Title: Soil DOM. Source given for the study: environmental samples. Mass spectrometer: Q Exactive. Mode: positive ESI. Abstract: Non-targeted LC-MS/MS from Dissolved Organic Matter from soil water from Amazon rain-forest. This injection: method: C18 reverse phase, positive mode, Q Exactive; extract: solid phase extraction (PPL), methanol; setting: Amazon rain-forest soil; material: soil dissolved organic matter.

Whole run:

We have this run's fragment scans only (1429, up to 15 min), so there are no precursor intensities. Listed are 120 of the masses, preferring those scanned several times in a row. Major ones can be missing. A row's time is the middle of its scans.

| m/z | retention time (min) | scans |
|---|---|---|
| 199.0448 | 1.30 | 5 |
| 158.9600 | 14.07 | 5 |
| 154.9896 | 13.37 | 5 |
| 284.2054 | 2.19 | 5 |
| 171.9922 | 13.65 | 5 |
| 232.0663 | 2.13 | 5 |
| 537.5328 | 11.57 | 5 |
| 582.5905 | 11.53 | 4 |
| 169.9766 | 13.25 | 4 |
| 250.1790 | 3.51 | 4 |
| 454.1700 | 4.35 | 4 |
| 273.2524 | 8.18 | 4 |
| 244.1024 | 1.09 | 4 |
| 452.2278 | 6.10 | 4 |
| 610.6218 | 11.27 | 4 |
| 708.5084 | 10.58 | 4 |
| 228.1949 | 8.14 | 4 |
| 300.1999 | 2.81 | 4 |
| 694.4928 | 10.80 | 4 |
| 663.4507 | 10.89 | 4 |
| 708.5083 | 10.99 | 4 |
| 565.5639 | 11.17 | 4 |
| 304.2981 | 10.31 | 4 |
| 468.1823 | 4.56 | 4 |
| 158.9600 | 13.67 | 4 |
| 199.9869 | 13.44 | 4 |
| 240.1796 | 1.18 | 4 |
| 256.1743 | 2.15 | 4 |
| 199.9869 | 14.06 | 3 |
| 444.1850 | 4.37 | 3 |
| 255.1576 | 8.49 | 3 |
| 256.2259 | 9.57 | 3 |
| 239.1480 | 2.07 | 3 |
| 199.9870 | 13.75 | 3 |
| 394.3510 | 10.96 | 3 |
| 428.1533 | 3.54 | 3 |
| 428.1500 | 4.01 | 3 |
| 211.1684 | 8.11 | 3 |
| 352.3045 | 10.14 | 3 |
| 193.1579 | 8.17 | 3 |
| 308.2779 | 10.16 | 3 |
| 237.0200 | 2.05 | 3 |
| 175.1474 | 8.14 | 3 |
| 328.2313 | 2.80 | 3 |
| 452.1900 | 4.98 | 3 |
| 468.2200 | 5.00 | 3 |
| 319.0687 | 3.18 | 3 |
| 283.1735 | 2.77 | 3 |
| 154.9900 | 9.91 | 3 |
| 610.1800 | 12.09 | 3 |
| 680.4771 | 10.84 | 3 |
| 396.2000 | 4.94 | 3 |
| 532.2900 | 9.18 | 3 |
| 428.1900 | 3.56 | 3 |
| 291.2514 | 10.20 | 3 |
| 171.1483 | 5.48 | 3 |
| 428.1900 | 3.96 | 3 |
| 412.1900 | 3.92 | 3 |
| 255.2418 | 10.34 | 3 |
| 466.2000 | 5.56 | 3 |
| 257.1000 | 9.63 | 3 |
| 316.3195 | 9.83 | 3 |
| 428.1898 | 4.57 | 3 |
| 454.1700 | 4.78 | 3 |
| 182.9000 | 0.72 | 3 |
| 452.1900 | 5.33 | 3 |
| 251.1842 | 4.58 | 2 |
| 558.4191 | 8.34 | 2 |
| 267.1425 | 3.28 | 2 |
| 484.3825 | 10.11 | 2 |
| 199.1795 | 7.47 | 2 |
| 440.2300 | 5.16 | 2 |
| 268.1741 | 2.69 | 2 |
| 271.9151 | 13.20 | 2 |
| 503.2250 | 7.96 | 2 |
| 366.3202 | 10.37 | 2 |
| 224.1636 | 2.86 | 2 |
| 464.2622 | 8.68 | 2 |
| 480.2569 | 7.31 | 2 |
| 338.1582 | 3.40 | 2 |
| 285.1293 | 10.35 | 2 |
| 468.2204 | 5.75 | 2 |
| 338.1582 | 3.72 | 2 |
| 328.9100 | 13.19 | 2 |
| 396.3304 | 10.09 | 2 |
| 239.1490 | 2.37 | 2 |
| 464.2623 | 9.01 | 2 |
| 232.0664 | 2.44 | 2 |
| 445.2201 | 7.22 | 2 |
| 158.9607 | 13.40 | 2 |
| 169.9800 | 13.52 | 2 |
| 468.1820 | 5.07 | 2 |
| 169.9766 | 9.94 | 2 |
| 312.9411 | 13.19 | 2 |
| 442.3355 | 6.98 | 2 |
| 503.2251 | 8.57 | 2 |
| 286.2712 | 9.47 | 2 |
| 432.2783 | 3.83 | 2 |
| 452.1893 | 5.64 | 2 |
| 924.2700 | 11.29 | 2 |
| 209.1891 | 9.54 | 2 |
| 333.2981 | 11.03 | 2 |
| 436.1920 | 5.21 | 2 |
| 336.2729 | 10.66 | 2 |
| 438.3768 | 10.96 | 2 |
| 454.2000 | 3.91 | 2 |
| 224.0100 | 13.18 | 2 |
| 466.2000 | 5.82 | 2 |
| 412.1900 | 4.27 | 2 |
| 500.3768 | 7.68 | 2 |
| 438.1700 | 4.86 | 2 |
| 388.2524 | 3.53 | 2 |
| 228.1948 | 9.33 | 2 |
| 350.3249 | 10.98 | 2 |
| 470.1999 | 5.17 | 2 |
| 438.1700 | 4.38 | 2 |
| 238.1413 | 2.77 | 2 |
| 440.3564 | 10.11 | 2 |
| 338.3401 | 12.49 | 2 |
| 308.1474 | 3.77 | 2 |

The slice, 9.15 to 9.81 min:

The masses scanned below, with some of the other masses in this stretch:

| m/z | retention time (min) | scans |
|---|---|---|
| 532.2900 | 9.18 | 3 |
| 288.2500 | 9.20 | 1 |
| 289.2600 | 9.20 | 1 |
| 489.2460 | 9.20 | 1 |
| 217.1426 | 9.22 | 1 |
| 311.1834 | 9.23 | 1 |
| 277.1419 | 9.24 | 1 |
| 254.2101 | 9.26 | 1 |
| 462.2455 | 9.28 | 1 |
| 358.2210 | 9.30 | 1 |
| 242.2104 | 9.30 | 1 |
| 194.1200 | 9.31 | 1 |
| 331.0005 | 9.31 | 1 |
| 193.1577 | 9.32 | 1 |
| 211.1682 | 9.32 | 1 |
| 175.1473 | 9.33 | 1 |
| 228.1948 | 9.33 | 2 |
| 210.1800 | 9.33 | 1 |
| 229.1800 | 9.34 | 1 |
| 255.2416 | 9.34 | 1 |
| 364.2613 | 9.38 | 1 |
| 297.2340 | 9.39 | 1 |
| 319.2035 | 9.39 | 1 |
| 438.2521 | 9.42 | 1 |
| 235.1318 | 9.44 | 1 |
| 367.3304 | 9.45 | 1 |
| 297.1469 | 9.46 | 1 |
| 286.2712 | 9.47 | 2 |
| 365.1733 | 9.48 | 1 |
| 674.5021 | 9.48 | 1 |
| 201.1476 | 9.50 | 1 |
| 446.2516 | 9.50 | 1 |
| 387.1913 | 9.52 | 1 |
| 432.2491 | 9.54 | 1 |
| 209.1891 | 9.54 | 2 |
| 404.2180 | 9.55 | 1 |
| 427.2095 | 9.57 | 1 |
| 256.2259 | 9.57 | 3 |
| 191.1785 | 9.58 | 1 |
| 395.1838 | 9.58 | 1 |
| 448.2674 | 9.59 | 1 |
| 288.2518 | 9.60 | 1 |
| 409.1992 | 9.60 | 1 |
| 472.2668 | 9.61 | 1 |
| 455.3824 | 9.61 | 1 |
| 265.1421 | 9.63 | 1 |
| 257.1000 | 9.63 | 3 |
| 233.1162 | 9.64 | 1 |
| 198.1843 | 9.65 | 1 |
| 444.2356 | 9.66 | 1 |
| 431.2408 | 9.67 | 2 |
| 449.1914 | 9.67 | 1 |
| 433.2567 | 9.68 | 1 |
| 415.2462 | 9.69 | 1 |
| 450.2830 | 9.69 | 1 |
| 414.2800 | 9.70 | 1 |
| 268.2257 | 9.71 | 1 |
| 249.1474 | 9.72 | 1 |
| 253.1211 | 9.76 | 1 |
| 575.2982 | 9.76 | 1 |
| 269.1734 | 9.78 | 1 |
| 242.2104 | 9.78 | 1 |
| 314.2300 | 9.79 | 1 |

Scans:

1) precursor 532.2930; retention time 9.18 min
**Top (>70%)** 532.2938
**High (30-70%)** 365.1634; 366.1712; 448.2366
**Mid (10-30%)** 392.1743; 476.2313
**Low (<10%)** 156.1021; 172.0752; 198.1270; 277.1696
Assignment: Neutral losses: C4H8 to 476.2313. Formula candidates: C35H38N3O2+ 0.52. Top candidate: [M+H]+ of C35H37N3O2. If C35H38N3O2+: assigned ions: 476.2313 C31H30N3O2+, 448.2366 C30H30N3O+, 392.1743 C26H22N3O+, 365.1634 C25H21N2O+, 277.1696 C19H21N2+, 198.1270 C14H16N+, 172.0752 C11H10NO+, 156.1021 C8H14NO2+.

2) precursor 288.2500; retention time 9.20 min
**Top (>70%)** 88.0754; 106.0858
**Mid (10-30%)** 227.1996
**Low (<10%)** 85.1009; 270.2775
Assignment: Low-mass fragments fit 88.0754 C4H10NO+, 85.1009 C6H13+.

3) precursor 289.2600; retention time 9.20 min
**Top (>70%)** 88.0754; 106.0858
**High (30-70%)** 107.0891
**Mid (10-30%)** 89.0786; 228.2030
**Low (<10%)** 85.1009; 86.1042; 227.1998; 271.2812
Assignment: Low-mass fragments fit 106.0858 C4H12NO2+, 88.0754 C4H10NO+, 85.1009 C6H13+.

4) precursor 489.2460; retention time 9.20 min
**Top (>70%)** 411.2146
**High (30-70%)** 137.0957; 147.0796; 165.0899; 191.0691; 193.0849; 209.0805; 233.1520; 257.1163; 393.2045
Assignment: Tentative composition C27H37O8+.
Peak assignments:
- m/z 411.2146 C25H31O5+ (loss of C2H6O3)
- m/z 393.2045 C25H29O4+
- m/z 257.1163 C16H17O3+
- m/z 233.1520 C15H21O2+
- m/z 209.0805 C11H13O4+
- m/z 193.0849 C11H13O3+
- m/z 191.0691 C11H11O3+
- m/z 165.0899 C10H13O2+
- m/z 147.0796 C10H11O+
- m/z 137.0957 C9H13O+

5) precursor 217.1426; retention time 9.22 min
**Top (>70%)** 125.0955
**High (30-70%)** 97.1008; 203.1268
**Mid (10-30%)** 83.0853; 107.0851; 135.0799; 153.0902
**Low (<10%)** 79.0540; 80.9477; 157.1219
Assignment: Likely Dimethyl azelate, COC(=O)CCCCCCCC(=O)OC (C11H20O4, [M+H]+). Class: Fatty Acyls.
Peak assignments:
- m/z 203.1268 C10H19O4+ (loss of CH2)
- m/z 157.1219 C9H17O2+ from *CCCCCCCC(=O)OC
- m/z 153.0902 C9H13O2+
- m/z 135.0799 C9H11O+
- m/z 125.0955 C8H13O+ (loss of C3H8O3)
- m/z 107.0851 C8H11+
- m/z 97.1008 C7H13+ (loss of C4H8O4)
- m/z 83.0853 C6H11+ (loss of C5H10O4)
- m/z 79.0540 C6H7+
Structure candidates for C11H20O4 [M+H]+, most likely first:
- Dimethyl azelate, COC(=O)CCCCCCCC(=O)OC (0.71)
- 10-Methoxy-10-oxodecanoic acid, COC(=O)CCCCCCCCC(=O)O (0.04)
- not listed (0.25)

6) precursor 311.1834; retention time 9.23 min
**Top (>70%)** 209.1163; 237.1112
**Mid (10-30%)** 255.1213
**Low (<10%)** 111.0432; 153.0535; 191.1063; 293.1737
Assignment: Likely formula C17H26O5 ([M+H]+, ion C17H27O5+).
Peak assignments:
- m/z 293.1737 C17H25O4+ (loss of H2O)
- m/z 255.1213 C13H19O5+ (loss of C4H8)
- m/z 237.1112 C13H17O4+ (loss of C4H10O)
- m/z 209.1163 C12H17O3+ (loss of C5H10O2)
- m/z 191.1063 C12H15O2+ (loss of C5H12O3)
- m/z 153.0535 C8H9O3+ (loss of C9H18O2)

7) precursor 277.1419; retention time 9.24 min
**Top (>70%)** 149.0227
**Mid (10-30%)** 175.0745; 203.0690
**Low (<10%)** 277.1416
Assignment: Likely formula C16H20O4 ([M+H]+, ion C16H21O4+).
Peak assignments:
- m/z 277.1416 precursor
- m/z 203.0690 C12H11O3+ (loss of C4H10O)
- m/z 175.0745 C11H11O2+ (loss of C5H10O2)
- m/z 149.0227 C8H5O3+ (loss of C8H16O)

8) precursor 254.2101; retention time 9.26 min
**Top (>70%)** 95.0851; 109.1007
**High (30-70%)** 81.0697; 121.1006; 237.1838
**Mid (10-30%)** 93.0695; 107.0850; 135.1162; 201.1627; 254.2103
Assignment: Composition C15H28NO2+; not identified further.
Peak assignments:
- m/z 254.2103 precursor
- m/z 237.1838 C15H25O2+ (loss of NH3)
- m/z 201.1627 C15H21+ (loss of 2 H2O + NH3)
- m/z 135.1162 C10H15+ (loss of C5H13NO2)
- m/z 121.1006 C9H13+ (loss of C6H15NO2)
- m/z 109.1007 C8H13+ (loss of C7H15NO2)
- m/z 107.0850 C8H11+ (loss of C7H17NO2)
- m/z 95.0851 C7H11+ (loss of C8H17NO2)
- m/z 93.0695 C7H9+ (loss of C8H19NO2)
- m/z 81.0697 C6H9+ (loss of C9H19NO2)

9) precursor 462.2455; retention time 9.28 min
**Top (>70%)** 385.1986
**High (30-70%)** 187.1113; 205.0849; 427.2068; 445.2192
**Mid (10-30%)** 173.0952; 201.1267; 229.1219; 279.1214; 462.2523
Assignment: Neutral losses: NH3 to 445.2192. Formula candidates: C25H36NO7+ 0.44; C23H37NNaO7+ 0.09.

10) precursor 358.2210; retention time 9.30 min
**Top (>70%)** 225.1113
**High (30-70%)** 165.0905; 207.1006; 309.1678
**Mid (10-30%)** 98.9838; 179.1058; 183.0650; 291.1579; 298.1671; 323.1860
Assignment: Likely formula C18H28O6 ([M+NH4]+, ion C18H32NO6+).
Peak assignments:
- m/z 309.1678 C17H25O5+
- m/z 291.1579 C17H23O4+
- m/z 225.1113 C12H17O4+ (loss of C6H15NO2)
- m/z 183.0650 C9H11O4+ (loss of C9H21NO2)
- m/z 179.1058 C11H15O2+ (loss of C7H17NO4)
- m/z 165.0905 C10H13O2+ (loss of C8H19NO4)

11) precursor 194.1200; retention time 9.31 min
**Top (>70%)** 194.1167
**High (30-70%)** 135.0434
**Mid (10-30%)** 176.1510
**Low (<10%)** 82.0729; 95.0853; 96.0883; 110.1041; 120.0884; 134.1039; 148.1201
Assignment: Unassigned.

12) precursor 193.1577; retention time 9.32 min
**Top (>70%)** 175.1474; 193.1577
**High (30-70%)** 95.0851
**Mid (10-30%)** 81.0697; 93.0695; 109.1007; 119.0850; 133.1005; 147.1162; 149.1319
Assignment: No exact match. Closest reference: FA 14:1 ([M+H-H2O]+ 209.1900), shifted by -16.0313 (-CH4). Ion formula C13H21O+. The formula is firmer than the structure.
Peak assignments:
- m/z 193.1577 precursor
- m/z 175.1474 C13H19+ (loss of H2O)
- m/z 149.1319 C11H17+ (loss of C2H4O)
- m/z 147.1162 C11H15+ (loss of C2H6O)
- m/z 133.1005 C10H13+ (loss of C3H8O)
- m/z 119.0850 C9H11+ (loss of C4H10O)
- m/z 109.1007 C8H13+ (loss of C5H8O)
- m/z 95.0851 C7H11+ (loss of C6H10O)
- m/z 93.0695 C7H9+ (loss of C6H12O)
- m/z 81.0697 C6H9+ (loss of C7H12O)

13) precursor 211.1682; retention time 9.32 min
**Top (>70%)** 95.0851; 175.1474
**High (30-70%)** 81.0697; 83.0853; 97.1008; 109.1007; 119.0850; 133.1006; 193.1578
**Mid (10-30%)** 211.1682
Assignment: Likely the lipid FA 13:1;O (C13H24O3, [M+H-H2O]+).
Peak assignments:
- m/z 211.1682 precursor
- m/z 193.1578 C13H21O+ (loss of H2O)
- m/z 175.1474 C13H19+ (loss of 2 H2O)
- m/z 133.1006 C10H13+
- m/z 109.1007 C8H13+ (loss of C5H10O2)
- m/z 97.1008 C7H13+ (loss of C6H10O2)
- m/z 95.0851 C7H11+ (loss of C6H12O2)
- m/z 83.0853 C6H11+ (loss of C7H12O2)
- m/z 81.0697 C6H9+ (loss of C7H14O2)

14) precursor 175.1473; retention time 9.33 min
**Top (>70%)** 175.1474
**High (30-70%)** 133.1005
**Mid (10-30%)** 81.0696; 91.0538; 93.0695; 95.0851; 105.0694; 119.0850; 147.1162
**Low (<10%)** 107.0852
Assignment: Composition C13H19+; not identified further. Possibly formed in the source.
Peak assignments:
- m/z 175.1474 precursor
- m/z 147.1162 C11H15+ (loss of C2H4)
- m/z 133.1005 C10H13+ (loss of C3H6)
- m/z 119.0850 C9H11+ (loss of C4H8)
- m/z 107.0852 C8H11+ (loss of C5H8)
- m/z 105.0694 C8H9+ (loss of C5H10)
- m/z 95.0851 C7H11+ (loss of C6H8)
- m/z 93.0695 C7H9+ (loss of C6H10)
- m/z 91.0538 C7H7+ (loss of C6H12)
- m/z 81.0696 C6H9+ (loss of C7H10)

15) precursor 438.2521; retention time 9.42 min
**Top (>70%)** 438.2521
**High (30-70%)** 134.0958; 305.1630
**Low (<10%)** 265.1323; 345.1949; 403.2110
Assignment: Likely formula C29H31N3O ([M+H]+, ion C29H32N3O+).
Peak assignments:
- m/z 438.2521 precursor
- m/z 345.1949 C23H25N2O+ (loss of C6H7N)
- m/z 305.1630 C20H21N2O+ (loss of C9H11N)
- m/z 134.0958 C9H12N+

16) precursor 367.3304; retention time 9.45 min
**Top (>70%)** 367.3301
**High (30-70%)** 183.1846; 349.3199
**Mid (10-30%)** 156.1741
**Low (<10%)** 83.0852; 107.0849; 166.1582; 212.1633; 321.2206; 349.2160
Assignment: Composition C22H43N2O2+; not identified further.
Peak assignments:
- m/z 367.3301 precursor
- m/z 349.3199 C22H41N2O+ (loss of H2O)
- m/z 212.1633 C12H22NO2+ (loss of C10H21N)
- m/z 183.1846 C11H23N2+ (loss of C11H20O2)
- m/z 166.1582 C11H20N+
- m/z 156.1741 C10H22N+
- m/z 107.0849 C8H11+
- m/z 83.0852 C6H11+

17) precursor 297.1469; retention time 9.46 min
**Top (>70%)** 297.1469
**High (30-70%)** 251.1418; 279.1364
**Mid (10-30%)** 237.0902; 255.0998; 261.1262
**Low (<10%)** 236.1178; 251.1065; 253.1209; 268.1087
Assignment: Level 3: C19H20O3 | [M+H]+ | Cryptotanshinone or isomer | C=C1COc2c1c(O)c(O)c1c3c(ccc21)C(C)(C)CCC3 Alternative with the same formula: CC1COC2=C1C(=O)C(=O)c1c2ccc2c1CCCC2(C)C.
Peak assignments:
- m/z 297.1469 precursor
- m/z 279.1364 C19H19O2+ (loss of H2O)
- m/z 261.1262 C19H17O+ (loss of 2 H2O)
- m/z 255.0998 C16H15O3+ (loss of C3H6)
- m/z 251.1418 C18H19O+ (loss of CH2O2)
- m/z 251.1065 C17H15O2+ (loss of C2H6O)
- m/z 237.0902 C16H13O2+ (loss of C3H8O)

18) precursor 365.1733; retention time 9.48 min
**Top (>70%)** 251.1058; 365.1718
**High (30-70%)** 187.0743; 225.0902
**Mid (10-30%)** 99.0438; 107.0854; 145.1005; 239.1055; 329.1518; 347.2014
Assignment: Composition C23H25O4+; not identified further.
Peak assignments:
- m/z 365.1718 precursor
- m/z 329.1518 C23H21O2+ (loss of 2 H2O)
- m/z 251.1058 C17H15O2+ (loss of C6H10O2)
- m/z 239.1055 C16H15O2+ (loss of C7H10O2)
- m/z 225.0902 C15H13O2+ (loss of C8H12O2)
- m/z 187.0743 C12H11O2+ (loss of C11H14O2)
- m/z 145.1005 C11H13+
- m/z 107.0854 C8H11+
- m/z 99.0438 C5H7O2+

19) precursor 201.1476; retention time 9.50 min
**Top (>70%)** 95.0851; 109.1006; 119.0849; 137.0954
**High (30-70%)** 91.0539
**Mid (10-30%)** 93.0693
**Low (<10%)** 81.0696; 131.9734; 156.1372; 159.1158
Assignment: Likely formula C11H20O3 ([M+H]+, ion C11H21O3+).
Peak assignments:
- m/z 137.0954 C9H13O+
- m/z 119.0849 C9H11+
- m/z 109.1006 C8H13+ (loss of C3H8O3)
- m/z 95.0851 C7H11+ (loss of C4H10O3)
- m/z 93.0693 C7H9+
- m/z 91.0539 C7H7+
- m/z 81.0696 C6H9+ (loss of C5H12O3)

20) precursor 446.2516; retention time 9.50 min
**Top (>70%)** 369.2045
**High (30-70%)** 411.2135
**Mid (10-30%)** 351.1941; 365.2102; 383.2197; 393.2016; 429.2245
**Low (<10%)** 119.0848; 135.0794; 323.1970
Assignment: Likely formula C25H32O6 ([M+NH4]+, ion C25H36NO6+).
Peak assignments:
- m/z 429.2245 C25H33O6+ (loss of NH3)
- m/z 411.2135 C25H31O5+ (loss of H2O + NH3)
- m/z 383.2197 C24H31O4+ (loss of CH5NO2)
- m/z 369.2045 C23H29O4+ (loss of C2H7NO2)
- m/z 365.2102 C24H29O3+
- m/z 351.1941 C23H27O3+
- m/z 135.0794 C9H11O+
- m/z 119.0848 C9H11+

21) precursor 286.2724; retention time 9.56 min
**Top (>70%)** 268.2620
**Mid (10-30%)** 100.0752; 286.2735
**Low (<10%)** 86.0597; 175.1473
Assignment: Likely formula C17H35NO2 ([M+H]+, ion C17H36NO2+).
Peak assignments:
- m/z 286.2735 precursor
- m/z 268.2620 C17H34NO+ (loss of H2O)
- m/z 100.0752 C5H10NO+ (loss of C12H26O)
- m/z 86.0597 C4H8NO+

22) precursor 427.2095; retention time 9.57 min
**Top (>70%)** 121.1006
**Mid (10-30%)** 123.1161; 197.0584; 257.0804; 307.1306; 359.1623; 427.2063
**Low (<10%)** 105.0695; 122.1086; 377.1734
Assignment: Tentative composition C25H31O6+.
Peak assignments:
- m/z 427.2063 precursor
- m/z 377.1734 C24H25O4+
- m/z 359.1623 C24H23O3+
- m/z 307.1306 C20H19O3+ (loss of C5H12O3)
- m/z 257.0804 C15H13O4+ (loss of C10H18O2)
- m/z 197.0584 C13H9O2+
- m/z 123.1161 C9H15+
- m/z 121.1006 C9H13+
- m/z 105.0695 C8H9+

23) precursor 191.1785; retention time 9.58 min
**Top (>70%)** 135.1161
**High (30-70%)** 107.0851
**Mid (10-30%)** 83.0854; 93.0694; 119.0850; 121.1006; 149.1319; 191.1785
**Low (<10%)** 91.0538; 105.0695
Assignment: Composition C14H23+; not identified further.
Peak assignments:
- m/z 191.1785 precursor
- m/z 149.1319 C11H17+ (loss of C3H6)
- m/z 135.1161 C10H15+ (loss of C4H8)
- m/z 121.1006 C9H13+ (loss of C5H10)
- m/z 119.0850 C9H11+ (loss of C5H12)
- m/z 107.0851 C8H11+ (loss of C6H12)
- m/z 105.0695 C8H9+ (loss of C6H14)
- m/z 93.0694 C7H9+ (loss of C7H14)
- m/z 91.0538 C7H7+ (loss of C7H16)
- m/z 83.0854 C6H11+ (loss of C8H12)

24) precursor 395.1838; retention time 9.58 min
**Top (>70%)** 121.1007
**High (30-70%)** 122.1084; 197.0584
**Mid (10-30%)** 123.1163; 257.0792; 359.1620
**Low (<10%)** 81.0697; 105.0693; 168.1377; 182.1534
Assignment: Neutral losses: 2 H2O to 359.1620. Low-mass fragments fit 168.1377 C10H18NO+, 123.1163 C9H15+, 121.1007 C9H13+, 105.0693 C8H9+, 81.0697 C6H9+.

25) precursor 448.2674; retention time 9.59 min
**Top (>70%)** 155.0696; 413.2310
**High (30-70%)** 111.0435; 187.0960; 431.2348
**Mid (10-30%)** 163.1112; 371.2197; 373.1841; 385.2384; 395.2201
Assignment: Likely formula C25H34O6 ([M+NH4]+, ion C25H38NO6+).
Peak assignments:
- m/z 413.2310 C25H33O5+ (loss of H2O + NH3)
- m/z 395.2201 C25H31O4+ (loss of 2 H2O + NH3)
- m/z 371.2197 C23H31O4+ (loss of C2H7NO2)
- m/z 187.0960 C9H15O4+
- m/z 163.1112 C11H15O+
- m/z 155.0696 C8H11O3+
- m/z 111.0435 C6H7O2+

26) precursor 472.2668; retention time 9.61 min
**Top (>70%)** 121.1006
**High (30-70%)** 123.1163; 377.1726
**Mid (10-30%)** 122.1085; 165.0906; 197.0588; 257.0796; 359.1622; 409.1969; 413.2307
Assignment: Tentative composition C27H38NO6+.
Peak assignments:
- m/z 413.2307 C25H33O5+ (loss of C2H5NO)
- m/z 377.1726 C24H25O4+
- m/z 359.1622 C24H23O3+
- m/z 257.0796 C15H13O4+
- m/z 197.0588 C13H9O2+
- m/z 165.0906 C10H13O2+
- m/z 123.1163 C9H15+
- m/z 121.1006 C9H13+
Structure candidates for C27H39NO7 [M+H-H2O]+, most likely first:
- CC1=CCCC2C1(C)CCC(C)C2(C)CC1=CC(=O)C(NC2C(O)OC(CO)C(O)C2O)=CC1=O (0.15)
- not listed (0.85)

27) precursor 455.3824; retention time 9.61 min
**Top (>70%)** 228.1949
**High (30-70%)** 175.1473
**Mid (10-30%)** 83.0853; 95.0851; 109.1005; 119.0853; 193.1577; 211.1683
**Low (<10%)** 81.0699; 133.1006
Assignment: Tentative composition C26H51N2O4+.
Peak assignments:
- m/z 228.1949 C13H26NO2+
- m/z 211.1683 C13H23O2+
- m/z 193.1577 C13H21O+
- m/z 175.1473 C13H19+
- m/z 133.1006 C10H13+
- m/z 119.0853 C9H11+
- m/z 109.1005 C8H13+
- m/z 95.0851 C7H11+
- m/z 83.0853 C6H11+
- m/z 81.0699 C6H9+

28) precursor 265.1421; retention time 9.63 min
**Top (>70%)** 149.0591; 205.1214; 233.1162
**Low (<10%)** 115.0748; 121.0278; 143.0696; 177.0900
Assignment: Composition C15H21O4+; not identified further. Class: Organooxygen compounds.
Peak assignments:
- m/z 233.1162 C14H17O3+ (loss of CH4O)
- m/z 205.1214 C13H17O2+ (loss of C2H4O2)
- m/z 149.0591 C9H9O2+ (loss of C6H12O2)
- m/z 143.0696 C7H11O3+ (loss of C8H10O)
- m/z 121.0278 C7H5O2+ (loss of C8H16O2)

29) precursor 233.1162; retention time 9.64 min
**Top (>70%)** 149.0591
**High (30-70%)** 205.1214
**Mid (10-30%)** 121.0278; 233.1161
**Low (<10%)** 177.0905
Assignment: Composition C14H17O3+; not identified further. Class: Organooxygen compounds.
Peak assignments:
- m/z 233.1161 precursor
- m/z 205.1214 C13H17O2+ (loss of CO)
- m/z 149.0591 C9H9O2+ (loss of C5H8O)
- m/z 121.0278 C7H5O2+ (loss of C7H12O)

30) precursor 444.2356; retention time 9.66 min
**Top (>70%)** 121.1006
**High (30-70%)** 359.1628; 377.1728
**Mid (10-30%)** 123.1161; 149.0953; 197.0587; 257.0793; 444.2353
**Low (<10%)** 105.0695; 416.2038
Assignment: Composition C25H34NO6+; not identified further.
Peak assignments:
- m/z 444.2353 precursor
- m/z 416.2038 C23H30NO6+ (loss of C2H4)
- m/z 377.1728 C24H25O4+
- m/z 359.1628 C24H23O3+
- m/z 257.0793 C15H13O4+ (loss of C10H21NO2)
- m/z 197.0587 C13H9O2+
- m/z 149.0953 C10H13O+
- m/z 123.1161 C9H15+
- m/z 121.1006 C9H13+
- m/z 105.0695 C8H9+

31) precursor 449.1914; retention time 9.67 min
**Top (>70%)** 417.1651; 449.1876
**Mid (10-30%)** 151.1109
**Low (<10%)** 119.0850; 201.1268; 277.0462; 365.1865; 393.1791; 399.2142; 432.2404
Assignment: Neutral losses: CH4O to 417.1651. Low-mass fragments fit 151.1109 C10H15O+.

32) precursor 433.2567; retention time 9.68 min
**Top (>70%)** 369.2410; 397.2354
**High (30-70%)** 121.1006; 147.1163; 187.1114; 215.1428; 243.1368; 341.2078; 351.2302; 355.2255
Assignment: Composition C25H37O6+; not identified further.
Peak assignments:
- m/z 397.2354 C25H33O4+ (loss of 2 H2O)
- m/z 369.2410 C24H33O3+ (loss of CH2O2 + H2O)
- m/z 355.2255 C23H31O3+ (loss of C2H6O3)
- m/z 351.2302 C24H31O2+
- m/z 243.1368 C16H19O2+ (loss of C9H18O4)
- m/z 215.1428 C15H19O+
- m/z 187.1114 C13H15O+
- m/z 147.1163 C11H15+
- m/z 121.1006 C9H13+

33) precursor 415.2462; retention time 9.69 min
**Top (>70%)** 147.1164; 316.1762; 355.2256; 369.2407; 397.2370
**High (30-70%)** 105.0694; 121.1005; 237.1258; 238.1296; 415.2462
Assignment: Likely formula C25H34O5 ([M+H]+, ion C25H35O5+).
Peak assignments:
- m/z 415.2462 precursor
- m/z 397.2370 C25H33O4+ (loss of H2O)
- m/z 369.2407 C24H33O3+ (loss of CH2O2)
- m/z 355.2256 C23H31O3+ (loss of C2H4O2)
- m/z 237.1258 C17H17O+ (loss of C8H18O4)
- m/z 147.1164 C11H15+
- m/z 121.1005 C9H13+
- m/z 105.0694 C8H9+

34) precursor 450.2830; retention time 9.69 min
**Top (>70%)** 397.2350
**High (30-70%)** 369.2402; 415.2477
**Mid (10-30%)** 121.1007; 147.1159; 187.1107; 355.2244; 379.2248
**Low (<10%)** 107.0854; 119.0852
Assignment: Likely formula C25H36O6 ([M+NH4]+, ion C25H40NO6+).
Peak assignments:
- m/z 415.2477 C25H35O5+ (loss of H2O + NH3)
- m/z 397.2350 C25H33O4+ (loss of 2 H2O + NH3)
- m/z 379.2248 C25H31O3+
- m/z 369.2402 C24H33O3+
- m/z 355.2244 C23H31O3+
- m/z 187.1107 C13H15O+
- m/z 147.1159 C11H15+
- m/z 121.1007 C9H13+
- m/z 119.0852 C9H11+
- m/z 107.0854 C8H11+

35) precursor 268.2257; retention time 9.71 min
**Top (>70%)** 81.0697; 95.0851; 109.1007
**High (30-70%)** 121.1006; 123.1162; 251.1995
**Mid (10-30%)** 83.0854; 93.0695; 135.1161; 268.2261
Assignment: Composition C16H30NO2+; not identified further.
Peak assignments:
- m/z 268.2261 precursor
- m/z 251.1995 C16H27O2+ (loss of NH3)
- m/z 135.1161 C10H15+ (loss of C6H15NO2)
- m/z 123.1162 C9H15+ (loss of C7H15NO2)
- m/z 121.1006 C9H13+ (loss of C7H17NO2)
- m/z 109.1007 C8H13+ (loss of C8H17NO2)
- m/z 95.0851 C7H11+ (loss of C9H19NO2)
- m/z 93.0695 C7H9+ (loss of C9H21NO2)
- m/z 83.0854 C6H11+ (loss of C10H19NO2)
- m/z 81.0697 C6H9+ (loss of C10H21NO2)

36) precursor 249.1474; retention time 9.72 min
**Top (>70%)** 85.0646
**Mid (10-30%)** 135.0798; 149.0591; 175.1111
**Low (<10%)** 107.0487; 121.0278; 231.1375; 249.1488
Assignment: Composition C15H21O3+; not identified further.
Peak assignments:
- m/z 249.1488 precursor
- m/z 175.1111 C12H15O+ (loss of C3H6O2)
- m/z 149.0591 C9H9O2+ (loss of C6H12O)
- m/z 135.0798 C9H11O+ (loss of C6H10O2)
- m/z 107.0487 C7H7O+ (loss of C8H14O2)
- m/z 85.0646 C5H9O+ (loss of C10H12O2)

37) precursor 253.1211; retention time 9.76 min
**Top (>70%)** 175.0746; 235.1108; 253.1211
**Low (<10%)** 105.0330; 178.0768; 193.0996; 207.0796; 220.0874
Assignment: Likely formula C17H16O2 ([M+H]+, ion C17H17O2+).
Peak assignments:
- m/z 253.1211 precursor
- m/z 235.1108 C17H15O+ (loss of H2O)
- m/z 207.0796 C15H11O+ (loss of C2H6O)
- m/z 175.0746 C11H11O2+ (loss of C6H6)
- m/z 105.0330 C7H5O+ (loss of C10H12O)

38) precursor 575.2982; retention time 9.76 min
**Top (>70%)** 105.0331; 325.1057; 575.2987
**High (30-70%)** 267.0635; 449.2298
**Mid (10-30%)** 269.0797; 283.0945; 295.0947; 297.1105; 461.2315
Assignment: Formula candidates: C35H43O7+ 0.71. If C35H43O7+: assigned ions: 461.2315 C29H33O5+, 449.2298 C28H33O5+, 325.1057 C19H17O5+, 297.1105 C18H17O4+, 295.0947 C18H15O4+, 283.0945 C17H15O4+, 269.0797 C16H13O4+, 267.0635 C16H11O4+, 105.0331 C7H5O+.

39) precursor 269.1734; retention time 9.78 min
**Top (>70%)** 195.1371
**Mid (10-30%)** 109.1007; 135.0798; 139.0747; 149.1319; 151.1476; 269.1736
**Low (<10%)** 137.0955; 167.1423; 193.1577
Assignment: Likely formula C15H24O4 ([M+H]+, ion C15H25O4+).
Peak assignments:
- m/z 269.1736 precursor
- m/z 195.1371 C12H19O2+ (loss of C3H6O2)
- m/z 193.1577 C13H21O+ (loss of C2H4O3)
- m/z 167.1423 C11H19O+ (loss of C4H6O3)
- m/z 151.1476 C11H19+ (loss of C4H6O4)
- m/z 149.1319 C11H17+ (loss of C4H8O4)
- m/z 139.0747 C8H11O2+ (loss of C7H14O2)
- m/z 137.0955 C9H13O+ (loss of C6H12O3)
- m/z 135.0798 C9H11O+ (loss of C6H14O3)
- m/z 109.1007 C8H13+ (loss of C7H12O4)

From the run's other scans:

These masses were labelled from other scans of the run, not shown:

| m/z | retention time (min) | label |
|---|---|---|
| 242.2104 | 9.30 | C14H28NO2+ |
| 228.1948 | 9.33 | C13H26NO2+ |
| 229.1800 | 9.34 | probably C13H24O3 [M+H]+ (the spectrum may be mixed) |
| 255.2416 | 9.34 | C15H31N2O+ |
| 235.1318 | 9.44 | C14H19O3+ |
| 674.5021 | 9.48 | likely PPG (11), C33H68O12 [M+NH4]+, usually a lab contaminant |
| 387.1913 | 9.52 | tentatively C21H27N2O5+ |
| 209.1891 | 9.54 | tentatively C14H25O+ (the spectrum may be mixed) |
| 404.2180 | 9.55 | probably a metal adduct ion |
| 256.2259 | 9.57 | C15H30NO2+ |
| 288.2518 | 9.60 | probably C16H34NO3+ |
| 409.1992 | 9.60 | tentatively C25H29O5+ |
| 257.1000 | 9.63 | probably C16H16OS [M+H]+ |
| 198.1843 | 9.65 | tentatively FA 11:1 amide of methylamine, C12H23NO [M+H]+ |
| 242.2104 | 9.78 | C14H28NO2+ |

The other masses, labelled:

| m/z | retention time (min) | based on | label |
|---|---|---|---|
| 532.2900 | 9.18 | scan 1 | no label |
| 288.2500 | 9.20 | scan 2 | no label |
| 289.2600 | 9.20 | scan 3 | no label |
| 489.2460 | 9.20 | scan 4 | tentatively C27H37O8+ |
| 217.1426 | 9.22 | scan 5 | likely Dimethyl azelate, C11H20O4 [M+H]+ |
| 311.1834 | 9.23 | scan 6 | probably C17H26O5 [M+H]+ |
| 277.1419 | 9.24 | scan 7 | probably C16H20O4 [M+H]+ |
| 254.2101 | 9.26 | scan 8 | C15H28NO2+ |
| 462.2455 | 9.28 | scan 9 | no label |
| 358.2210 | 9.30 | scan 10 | probably C18H28O6 [M+NH4]+ |
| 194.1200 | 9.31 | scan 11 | no label |
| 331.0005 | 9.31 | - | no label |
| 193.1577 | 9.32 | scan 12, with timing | probably [M+H-2H2O]+ of the molecule that gives 211.1682 (likely FA 13:1;O) |
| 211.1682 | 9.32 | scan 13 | likely FA 13:1;O, C13H24O3 [M+H-H2O]+ |
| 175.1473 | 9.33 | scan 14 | C13H19+ |
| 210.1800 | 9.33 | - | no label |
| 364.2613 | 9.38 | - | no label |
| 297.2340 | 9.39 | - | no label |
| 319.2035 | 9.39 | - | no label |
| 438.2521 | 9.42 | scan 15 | probably C29H31N3O [M+H]+ |
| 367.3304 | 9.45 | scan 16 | C22H43N2O2+ |
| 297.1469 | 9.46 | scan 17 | tentatively Cryptotanshinone or an isomer, C19H20O3 [M+H]+ |
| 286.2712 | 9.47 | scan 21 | probably C17H35NO2 [M+H]+ |
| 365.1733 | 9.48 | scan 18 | C23H25O4+ |
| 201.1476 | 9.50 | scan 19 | probably C11H20O3 [M+H]+ |
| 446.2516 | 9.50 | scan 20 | probably C25H32O6 [M+NH4]+ |
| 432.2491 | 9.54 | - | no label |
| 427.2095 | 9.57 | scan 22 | tentatively C25H31O6+ |
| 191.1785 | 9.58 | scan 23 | C14H23+ |
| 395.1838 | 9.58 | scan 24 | no label |
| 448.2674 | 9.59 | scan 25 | probably C25H34O6 [M+NH4]+ |
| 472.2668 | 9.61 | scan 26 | tentatively C27H38NO6+ |
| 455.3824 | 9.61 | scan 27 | tentatively C26H51N2O4+ |
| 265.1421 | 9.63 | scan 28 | C15H21O4+ |
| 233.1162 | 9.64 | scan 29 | C14H17O3+ |
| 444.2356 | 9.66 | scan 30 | C25H34NO6+ |
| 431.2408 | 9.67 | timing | probably [M+H]+ of the molecule that gives 448.2674 (C25H34O6) |
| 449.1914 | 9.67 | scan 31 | no label |
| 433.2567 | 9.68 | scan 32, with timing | probably [M+H]+ of the molecule that gives 450.2830 (C25H36O6) |
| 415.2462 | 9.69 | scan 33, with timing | probably [M+H-H2O]+ of the molecule that gives 450.2830 (C25H36O6) |
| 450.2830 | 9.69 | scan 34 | probably C25H36O6 [M+NH4]+ |
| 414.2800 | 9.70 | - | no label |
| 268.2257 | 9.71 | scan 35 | C16H30NO2+ |
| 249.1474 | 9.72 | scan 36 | C15H21O3+ |
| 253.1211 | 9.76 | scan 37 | probably C17H16O2 [M+H]+ |
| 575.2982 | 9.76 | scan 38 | no label |
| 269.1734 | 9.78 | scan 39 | probably C15H24O4 [M+H]+ |
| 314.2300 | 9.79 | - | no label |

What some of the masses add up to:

- At 9.32 min, 2 masses probably come from one molecule, likely FA 13:1;O (C13H24O3): 211.1682 [M+H-H2O]+ and 193.1577 [M+H-2H2O]+.
- At 9.59 min, 2 masses probably come from one molecule, C25H34O6: 448.2674 [M+NH4]+ and 431.2408 [M+H]+.
- At 9.69 min, 3 masses probably come from one molecule, C25H36O6: 450.2830 [M+NH4]+, 433.2567 [M+H]+ and 415.2462 [M+H-H2O]+.